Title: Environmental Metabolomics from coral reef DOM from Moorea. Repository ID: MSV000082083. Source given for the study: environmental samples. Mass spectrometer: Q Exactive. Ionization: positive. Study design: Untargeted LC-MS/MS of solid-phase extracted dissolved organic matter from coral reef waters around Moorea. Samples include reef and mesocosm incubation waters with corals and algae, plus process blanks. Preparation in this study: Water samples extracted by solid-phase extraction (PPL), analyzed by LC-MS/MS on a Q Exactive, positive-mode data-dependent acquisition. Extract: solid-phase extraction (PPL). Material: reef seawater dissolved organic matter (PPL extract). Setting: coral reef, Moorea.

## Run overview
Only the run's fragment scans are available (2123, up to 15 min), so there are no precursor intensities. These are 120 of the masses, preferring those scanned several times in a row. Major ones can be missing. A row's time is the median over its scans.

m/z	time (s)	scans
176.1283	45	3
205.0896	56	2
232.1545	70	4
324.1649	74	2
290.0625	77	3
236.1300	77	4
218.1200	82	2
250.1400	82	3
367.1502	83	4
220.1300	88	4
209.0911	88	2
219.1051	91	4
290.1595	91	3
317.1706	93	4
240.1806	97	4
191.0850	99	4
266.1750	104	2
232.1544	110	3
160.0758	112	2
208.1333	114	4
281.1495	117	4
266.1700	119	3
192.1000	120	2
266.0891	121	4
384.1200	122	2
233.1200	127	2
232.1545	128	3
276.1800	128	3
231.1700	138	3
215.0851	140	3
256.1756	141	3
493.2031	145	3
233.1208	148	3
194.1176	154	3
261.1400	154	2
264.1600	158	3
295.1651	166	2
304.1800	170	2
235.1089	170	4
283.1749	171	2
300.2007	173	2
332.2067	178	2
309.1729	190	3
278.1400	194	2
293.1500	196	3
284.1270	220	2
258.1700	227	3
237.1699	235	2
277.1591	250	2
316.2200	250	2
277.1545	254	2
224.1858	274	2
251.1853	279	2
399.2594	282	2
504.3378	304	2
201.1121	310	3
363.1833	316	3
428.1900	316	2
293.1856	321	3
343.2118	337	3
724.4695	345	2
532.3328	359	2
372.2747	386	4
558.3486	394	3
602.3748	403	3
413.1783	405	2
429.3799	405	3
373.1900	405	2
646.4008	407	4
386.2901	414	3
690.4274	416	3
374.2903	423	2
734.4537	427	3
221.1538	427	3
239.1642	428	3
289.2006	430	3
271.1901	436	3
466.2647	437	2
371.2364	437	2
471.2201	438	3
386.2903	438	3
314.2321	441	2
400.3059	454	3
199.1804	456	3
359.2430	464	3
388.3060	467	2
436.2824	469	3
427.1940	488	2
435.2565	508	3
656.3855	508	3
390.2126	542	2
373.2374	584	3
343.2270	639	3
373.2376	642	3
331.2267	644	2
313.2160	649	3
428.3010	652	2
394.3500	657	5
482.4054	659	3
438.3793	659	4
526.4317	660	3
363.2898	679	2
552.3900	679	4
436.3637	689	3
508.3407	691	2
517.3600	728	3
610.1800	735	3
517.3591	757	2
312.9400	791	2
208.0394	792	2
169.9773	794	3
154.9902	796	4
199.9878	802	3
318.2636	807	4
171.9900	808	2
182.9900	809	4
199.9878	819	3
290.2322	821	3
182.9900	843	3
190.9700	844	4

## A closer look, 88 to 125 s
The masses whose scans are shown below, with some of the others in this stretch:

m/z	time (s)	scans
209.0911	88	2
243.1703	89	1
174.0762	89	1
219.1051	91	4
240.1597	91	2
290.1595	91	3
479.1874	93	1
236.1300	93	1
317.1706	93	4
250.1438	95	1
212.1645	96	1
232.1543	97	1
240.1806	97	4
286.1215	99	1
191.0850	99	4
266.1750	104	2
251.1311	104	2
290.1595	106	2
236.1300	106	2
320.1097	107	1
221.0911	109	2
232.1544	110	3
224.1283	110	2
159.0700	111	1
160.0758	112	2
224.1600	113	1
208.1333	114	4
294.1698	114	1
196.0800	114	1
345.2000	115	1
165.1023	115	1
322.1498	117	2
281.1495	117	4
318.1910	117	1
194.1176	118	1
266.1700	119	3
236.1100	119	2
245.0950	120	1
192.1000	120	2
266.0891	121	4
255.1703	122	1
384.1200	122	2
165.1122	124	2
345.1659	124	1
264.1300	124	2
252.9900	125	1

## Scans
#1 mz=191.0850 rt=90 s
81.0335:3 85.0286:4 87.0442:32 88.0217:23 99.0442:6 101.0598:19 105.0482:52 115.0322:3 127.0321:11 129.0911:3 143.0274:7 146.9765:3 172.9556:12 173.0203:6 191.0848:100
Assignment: Tentative composition C7H15N2O2S+.
Peaks: 191.0848 = precursor; 143.0274 = C5H7N2OS+; 129.0911 = C7H13O2+ loss of H2N2S; 127.0321 = C5H7N2S+; 115.0322 = C4H7N2S+ loss of C3H8O2; 105.0482 = C3H9N2S+ loss of C4H6O2; 101.0598 = C5H9O2+ loss of C2H6N2S; 99.0442 = C5H7O2+ loss of C2H8N2S; 88.0217 = C3H6NS+; 87.0442 = C4H7O2+; 85.0286 = C4H5O2+; 81.0335 = C5H5O+

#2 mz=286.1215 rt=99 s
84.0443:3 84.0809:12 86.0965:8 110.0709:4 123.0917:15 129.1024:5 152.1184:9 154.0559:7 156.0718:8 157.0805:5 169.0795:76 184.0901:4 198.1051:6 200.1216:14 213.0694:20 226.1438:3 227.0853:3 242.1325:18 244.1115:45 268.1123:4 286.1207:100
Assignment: Ion C12H20N3O3S+, likely [M+H]+ of C12H19N3O3S; structure open.
Peaks: 286.1207 = precursor; 268.1123 = C12H18N3O2S+ loss of H2O; 244.1115 = C10H18N3O2S+ loss of C2H2O; 242.1325 = C11H20N3OS+ loss of CO2; 227.0853 = C10H15N2O2S+ loss of C2H5NO; 226.1438 = C12H20NO3+ loss of N2S; 213.0694 = C9H13N2O2S+ loss of C3H7NO; 200.1216 = C9H18N3S+ loss of C3H2O3; 198.1051 = C9H16N3S+ loss of C3H4O3; 184.0901 = C8H14N3S+; 169.0795 = C8H13N2S+; 152.1184 = C8H14N3+; 129.1024 = C6H13N2O+; 123.0917 = C7H11N2+; 110.0709 = C5H8N3+; 86.0965 = C5H12N+; 84.0809 = C5H10N+; 84.0443 = C4H6NO+
Possible structures for C12H19N3O3S [M+H]+ (probability): CSc1c(CC(C(=O)[O-])N(C)C(C)=O)[n+](C)cn1C (in silico) (0.20); other (0.80)

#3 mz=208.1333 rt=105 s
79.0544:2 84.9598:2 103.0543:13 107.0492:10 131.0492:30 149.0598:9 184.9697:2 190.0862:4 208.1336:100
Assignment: Composition C12H18NO2+; not identified further.
Peaks: 208.1336 = precursor; 149.0598 = C9H9O2+ loss of C3H9N; 131.0492 = C9H7O+; 107.0492 = C7H7O+; 103.0543 = C8H7+; 79.0544 = C6H7+

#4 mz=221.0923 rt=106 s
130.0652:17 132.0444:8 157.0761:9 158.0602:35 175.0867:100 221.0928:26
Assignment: Tentatively Oxindolylalanine, NC(CC1C(=O)Nc2ccccc21)C(=O)O (C11H12N2O3, [M+H]+). Class: Indoles and derivatives.
Peaks: 221.0928 = precursor; 175.0867 = C10H11N2O+ loss of CH2O2; 158.0602 = C10H8NO+ loss of CH5NO2; 157.0761 = C10H9N2+ loss of CH2O2 + H2O; 132.0444 = C8H6NO+ loss of C3H7NO2; 130.0652 = C9H8N+ loss of C2H5NO3
Possible structures for C11H12N2O3 [M+H]+ (probability): Oxindolylalanine, NC(CC1C(=O)Nc2ccccc21)C(=O)O (0.64); O=C(O)C1CC2c3ccccc3NOC2N1 (0.04); 2-(3-amino-2-oxo-3,4-dihydro-1H-quinolin-4-yl)acetic acid, NC1C(=O)Nc2ccccc2C1CC(=O)O (0.04); O=C(O)C1CC2(O)c3ccccc3NC2N1 (0.03); other (0.25)

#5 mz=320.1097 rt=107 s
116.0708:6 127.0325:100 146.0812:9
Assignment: Formula candidates: C12H22N3O3S2+, score 0.78. The first would be C12H21N3O3S2 as [M+H]+. Under C12H22N3O3S2+: fragment formulas: 146.0812 C6H12NO3+, 127.0325 C5H7N2S+, 116.0708 C5H10NO2+. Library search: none.

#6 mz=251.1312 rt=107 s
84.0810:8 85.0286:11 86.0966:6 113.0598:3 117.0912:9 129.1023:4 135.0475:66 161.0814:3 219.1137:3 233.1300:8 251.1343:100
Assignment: Fragments with one fitting formula: 117.0912 C6H13O2+, 86.0966 C5H12N+, 84.0810 C5H10N+. No formula scored well. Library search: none.

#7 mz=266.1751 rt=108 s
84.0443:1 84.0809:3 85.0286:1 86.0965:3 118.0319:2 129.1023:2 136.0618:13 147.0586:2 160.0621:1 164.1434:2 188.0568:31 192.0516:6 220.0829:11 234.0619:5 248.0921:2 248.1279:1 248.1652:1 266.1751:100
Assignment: Tentative composition C15H24NO3+. A better scan would help confirm this.

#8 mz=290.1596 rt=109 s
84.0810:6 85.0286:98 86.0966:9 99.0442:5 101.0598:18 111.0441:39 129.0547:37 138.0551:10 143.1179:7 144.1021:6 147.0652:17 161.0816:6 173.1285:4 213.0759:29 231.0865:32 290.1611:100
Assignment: Fragments are those of a acylcarnitine. Mass fits CAR 6:1;O2, C13H23NO6, as [M+H]+.
Peaks: 290.1611 = precursor; 231.0865 = C10H15O6+ loss of C3H9N; 213.0759 = C10H13O5+; 161.0816 = C7H13O4+; 147.0652 = C6H11O4+; 144.1021 = C7H14NO2+; 138.0551 = C7H8NO2+; 129.0547 = C6H9O3+; 111.0441 = C6H7O2+; 101.0598 = C5H9O2+; 99.0442 = C5H7O2+; 86.0966 = C5H12N+; 85.0286 = C4H5O2+; 84.0810 = C5H10N+

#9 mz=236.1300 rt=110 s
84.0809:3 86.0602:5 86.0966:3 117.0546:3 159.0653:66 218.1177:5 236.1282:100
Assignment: Tentative composition C13H18NO3+.

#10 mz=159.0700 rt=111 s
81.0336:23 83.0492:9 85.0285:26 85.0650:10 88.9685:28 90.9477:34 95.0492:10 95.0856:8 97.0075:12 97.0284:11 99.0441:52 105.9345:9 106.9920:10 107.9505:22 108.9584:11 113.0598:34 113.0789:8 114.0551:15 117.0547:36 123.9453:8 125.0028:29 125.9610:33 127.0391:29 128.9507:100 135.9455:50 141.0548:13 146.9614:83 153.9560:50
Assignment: Likely inorganic or metal-containing ion. A better scan would help confirm this.

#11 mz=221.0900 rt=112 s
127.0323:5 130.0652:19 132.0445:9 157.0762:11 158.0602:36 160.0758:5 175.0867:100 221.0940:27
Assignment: Ion C11H13N2O3+, likely [M+H]+ of C11H12N2O3; structure open. Class: Carboxylic acids and derivatives.
Peaks: 221.0940 = precursor; 175.0867 = C10H11N2O+ loss of CH2O2; 160.0758 = C10H10NO+ loss of CH3NO2; 158.0602 = C10H8NO+ loss of CH5NO2; 157.0762 = C10H9N2+ loss of CH2O2 + H2O; 132.0445 = C8H6NO+ loss of C3H7NO2; 130.0652 = C9H8N+ loss of C2H5NO3
Possible structures (probability): Oxindolylalanine, NC(CC1C(=O)Nc2ccccc21)C(=O)O as [M+H]+ (0.10); 2-hydroxy-tryptophan, NC(Cc1c(O)[nH]c2ccccc12)C(=O)O as [M+H]+ (0.06); NC(Cc1cccc(CC(=O)NO)c1)C(=O)O as [M+H-H2O]+ (0.03); other (0.81)

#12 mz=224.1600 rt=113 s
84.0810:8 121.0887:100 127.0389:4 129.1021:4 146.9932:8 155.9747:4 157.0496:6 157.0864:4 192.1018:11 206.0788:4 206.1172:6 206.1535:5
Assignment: No formula scored well. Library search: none.

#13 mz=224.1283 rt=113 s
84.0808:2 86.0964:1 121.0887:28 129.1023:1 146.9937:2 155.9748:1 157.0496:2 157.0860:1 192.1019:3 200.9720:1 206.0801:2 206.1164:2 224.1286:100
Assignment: Tentative composition C12H18NO3+.
Peaks: 224.1286 = precursor; 192.1019 = C11H14NO2+ loss of CH4O; 157.0860 = C8H13O3+ loss of C4H5N; 121.0887 = C8H11N+•; 86.0964 = C5H12N+; 84.0808 = C5H10N+

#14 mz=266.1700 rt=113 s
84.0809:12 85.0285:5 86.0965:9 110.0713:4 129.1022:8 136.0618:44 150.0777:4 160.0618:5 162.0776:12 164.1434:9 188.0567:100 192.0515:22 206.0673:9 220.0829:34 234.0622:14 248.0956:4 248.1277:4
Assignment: Fragments with one fitting formula: 164.1434 C11H18N+, 129.1022 C6H13N2O+, 86.0965 C5H12N+, 84.0809 C5H10N+. No formula scored well. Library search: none.

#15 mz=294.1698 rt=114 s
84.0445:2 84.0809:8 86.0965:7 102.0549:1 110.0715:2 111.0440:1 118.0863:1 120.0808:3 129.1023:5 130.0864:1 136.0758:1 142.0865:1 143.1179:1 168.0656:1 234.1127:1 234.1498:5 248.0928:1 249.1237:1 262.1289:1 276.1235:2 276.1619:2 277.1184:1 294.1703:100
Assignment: Composition C16H24NO4+; not identified further.
Peaks: 294.1703 = precursor; 234.1498 = C14H20NO2+ loss of C2H4O2; 234.1127 = C13H16NO3+ loss of C3H8O; 168.0656 = C8H10NO3+; 142.0865 = C7H12NO2+; 136.0758 = C8H10NO+; 130.0864 = C6H12NO2+; 120.0808 = C8H10N+; 118.0863 = C5H12NO2+; 111.0440 = C6H7O2+; 102.0549 = C4H8NO2+; 86.0965 = C5H12N+; 84.0809 = C5H10N+; 84.0445 = C4H6NO+

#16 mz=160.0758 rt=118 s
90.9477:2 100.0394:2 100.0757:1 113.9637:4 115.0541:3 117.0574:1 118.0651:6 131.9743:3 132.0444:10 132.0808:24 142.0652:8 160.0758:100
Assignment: Composition C10H10NO+; not identified further.
Peaks: 160.0758 = precursor; 142.0652 = C10H8N+ loss of H2O; 132.0808 = C9H10N+ loss of CO; 132.0444 = C8H6NO+ loss of C2H4; 118.0651 = C8H8N+ loss of C2H2O; 115.0541 = C9H7+ loss of CH3NO

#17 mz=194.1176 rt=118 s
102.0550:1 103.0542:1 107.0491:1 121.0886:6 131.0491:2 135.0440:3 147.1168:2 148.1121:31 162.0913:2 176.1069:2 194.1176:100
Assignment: Ion C11H16NO2+, likely [M+H]+ of C11H15NO2; structure open. Class: Carboxylic acids and derivatives.
Peaks: 194.1176 = precursor; 176.1069 = C11H14NO+ loss of H2O; 162.0913 = C10H12NO+ loss of CH4O; 148.1121 = C10H14N+ loss of CH2O2; 135.0440 = C8H7O2+ loss of C3H9N; 131.0491 = C9H7O+; 121.0886 = C8H11N+•; 107.0491 = C7H7O+ loss of C4H9NO; 103.0542 = C8H7+ loss of C3H9NO2; 102.0550 = C4H8NO2+ loss of C7H8
Possible structures for C11H15NO2 [M+H]+ (probability): N,N-Dimethyl-phenylalanine, CN(C)C(Cc1ccccc1)C(=O)O (0.35); other (0.65)

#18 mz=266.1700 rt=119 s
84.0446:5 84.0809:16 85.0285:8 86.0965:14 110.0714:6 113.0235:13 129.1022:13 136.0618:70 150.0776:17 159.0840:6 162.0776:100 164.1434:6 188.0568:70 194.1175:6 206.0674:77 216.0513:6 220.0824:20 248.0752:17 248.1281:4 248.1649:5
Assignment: Fragments with one fitting formula: 164.1434 C11H18N+, 129.1022 C6H13N2O+, 110.0714 C5H8N3+, 86.0965 C5H12N+, 84.0809 C5H10N+. No formula scored well. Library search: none.

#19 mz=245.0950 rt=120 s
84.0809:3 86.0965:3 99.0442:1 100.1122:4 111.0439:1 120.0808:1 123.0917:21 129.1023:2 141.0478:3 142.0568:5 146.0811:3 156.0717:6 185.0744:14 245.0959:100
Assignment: Tentative composition C10H17N2O3S+.
Peaks: 245.0959 = precursor; 185.0744 = C8H13N2OS+ loss of C2H4O2; 146.0811 = C6H12NO3+ loss of C4H5NS; 141.0478 = C6H9N2S+; 129.1023 = C6H13N2O+; 123.0917 = C7H11N2+; 120.0808 = C8H10N+; 111.0439 = C6H7O2+; 100.1122 = C6H14N+; 99.0442 = C5H7O2+; 86.0965 = C5H12N+; 84.0809 = C5H10N+

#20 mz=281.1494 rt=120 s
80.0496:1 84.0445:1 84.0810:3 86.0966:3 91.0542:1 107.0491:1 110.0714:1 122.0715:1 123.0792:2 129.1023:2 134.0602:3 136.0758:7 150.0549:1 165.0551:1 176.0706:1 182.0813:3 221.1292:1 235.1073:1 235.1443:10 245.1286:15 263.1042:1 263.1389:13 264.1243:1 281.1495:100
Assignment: Ion C14H21N2O4+, likely [M+H]+ of C14H20N2O4; structure open.
Peaks: 281.1495 = precursor; 263.1389 = C14H19N2O3+ loss of H2O; 245.1286 = C14H17N2O2+ loss of 2 H2O; 235.1443 = C13H19N2O2+ loss of CH2O2; 235.1073 = C12H15N2O3+ loss of C2H6O; 221.1292 = C12H17N2O2+ loss of C2H4O2; 182.0813 = C9H12NO3+ loss of C5H9NO; 176.0706 = C10H10NO2+; 165.0551 = C9H9O3+; 150.0549 = C8H8NO2+; 136.0758 = C8H10NO+; 134.0602 = C8H8NO+; 129.1023 = C6H13N2O+; 107.0491 = C7H7O+; 91.0542 = C7H7+; 86.0966 = C5H12N+; 84.0810 = C5H10N+; 84.0445 = C4H6NO+; 80.0496 = C5H6N+
Possible structures for C14H20N2O4 [M+H]+ (probability): 2-(5-aminopentanoylamino)-3-(4-hydroxyphenyl)propanoic acid, NCCCCC(=O)NC(Cc1ccc(O)cc1)C(=O)O (0.19); CC(C)C(N)C(=O)OC(=O)C(N)Cc1ccc(O)cc1 (0.03); Val-Tyr, CC(C)C(N)C(=O)NC(Cc1ccc(O)cc1)C(=O)O (0.03); other (0.75)

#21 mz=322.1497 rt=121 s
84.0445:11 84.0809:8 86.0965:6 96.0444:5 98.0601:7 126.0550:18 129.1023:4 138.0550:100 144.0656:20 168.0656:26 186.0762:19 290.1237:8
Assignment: Ion C13H24NO8+, likely [M+H]+ of C13H23NO8; structure open. Class: Organooxygen compounds.
Peaks: 290.1237 = C12H20NO7+ loss of CH4O; 186.0762 = C8H12NO4+; 168.0656 = C8H10NO3+; 144.0656 = C6H10NO3+; 138.0550 = C7H8NO2+; 126.0550 = C6H8NO2+; 98.0601 = C5H8NO+; 96.0444 = C5H6NO+; 86.0965 = C5H12N+; 84.0809 = C5H10N+; 84.0445 = C4H6NO+

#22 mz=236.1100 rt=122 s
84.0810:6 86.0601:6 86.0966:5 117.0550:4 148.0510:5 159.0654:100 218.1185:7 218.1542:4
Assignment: Fragments with one fitting formula: 86.0601 C4H8NO+, 84.0810 C5H10N+. No formula scored well. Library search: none.

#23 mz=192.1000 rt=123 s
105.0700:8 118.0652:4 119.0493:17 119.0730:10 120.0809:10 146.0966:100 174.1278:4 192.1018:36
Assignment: Composition C11H14NO2+; not identified further.
Peaks: 192.1018 = precursor; 146.0966 = C10H12N+ loss of CH2O2; 120.0809 = C8H10N+ loss of C3H4O2; 119.0730 = C8H9N+•; 119.0493 = C8H7O+ loss of C3H7NO; 118.0652 = C8H8N+ loss of C3H6O2; 105.0700 = C8H9+ loss of C3H5NO2

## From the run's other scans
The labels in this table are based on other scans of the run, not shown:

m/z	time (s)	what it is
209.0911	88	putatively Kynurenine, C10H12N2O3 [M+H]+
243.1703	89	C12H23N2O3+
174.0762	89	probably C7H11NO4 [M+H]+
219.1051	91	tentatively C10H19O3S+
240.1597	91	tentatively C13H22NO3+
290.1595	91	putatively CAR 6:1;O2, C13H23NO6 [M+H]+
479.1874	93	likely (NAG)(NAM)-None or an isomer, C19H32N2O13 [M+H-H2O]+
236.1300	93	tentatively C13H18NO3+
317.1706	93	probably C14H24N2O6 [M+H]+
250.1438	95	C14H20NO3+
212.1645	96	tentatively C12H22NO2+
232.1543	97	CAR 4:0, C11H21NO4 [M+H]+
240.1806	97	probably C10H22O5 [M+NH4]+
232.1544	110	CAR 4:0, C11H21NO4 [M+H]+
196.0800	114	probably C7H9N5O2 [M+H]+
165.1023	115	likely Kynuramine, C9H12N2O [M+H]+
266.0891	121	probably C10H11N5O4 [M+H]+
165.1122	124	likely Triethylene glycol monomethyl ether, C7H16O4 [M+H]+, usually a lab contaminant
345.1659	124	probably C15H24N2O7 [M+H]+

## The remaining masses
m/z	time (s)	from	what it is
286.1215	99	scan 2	probably C12H19N3O3S [M+H]+
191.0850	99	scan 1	tentatively C7H15N2O2S+
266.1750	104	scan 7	tentatively C15H24NO3+
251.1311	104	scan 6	unknown
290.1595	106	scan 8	CAR 6:1;O2, C13H23NO6 [M+H]+
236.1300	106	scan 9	tentatively C13H18NO3+
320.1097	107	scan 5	unknown
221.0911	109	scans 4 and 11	tentatively Oxindolylalanine, C11H12N2O3 [M+H]+
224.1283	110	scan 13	tentatively C12H18NO3+
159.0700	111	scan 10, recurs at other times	probably an inorganic or metal-containing ion (perhaps background, or a peak's tail)
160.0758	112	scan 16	C10H10NO+
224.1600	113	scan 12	unknown
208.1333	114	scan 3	C12H18NO2+
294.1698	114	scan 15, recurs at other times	C16H24NO4+ (perhaps background, or a peak's tail)
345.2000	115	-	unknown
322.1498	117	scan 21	probably C13H23NO8 [M+H]+
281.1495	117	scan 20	probably C14H20N2O4 [M+H]+
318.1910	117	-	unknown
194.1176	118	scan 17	probably C11H15NO2 [M+H]+
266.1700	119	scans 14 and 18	unknown
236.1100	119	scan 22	unknown
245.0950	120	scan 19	tentatively C10H17N2O3S+
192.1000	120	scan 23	C11H14NO2+
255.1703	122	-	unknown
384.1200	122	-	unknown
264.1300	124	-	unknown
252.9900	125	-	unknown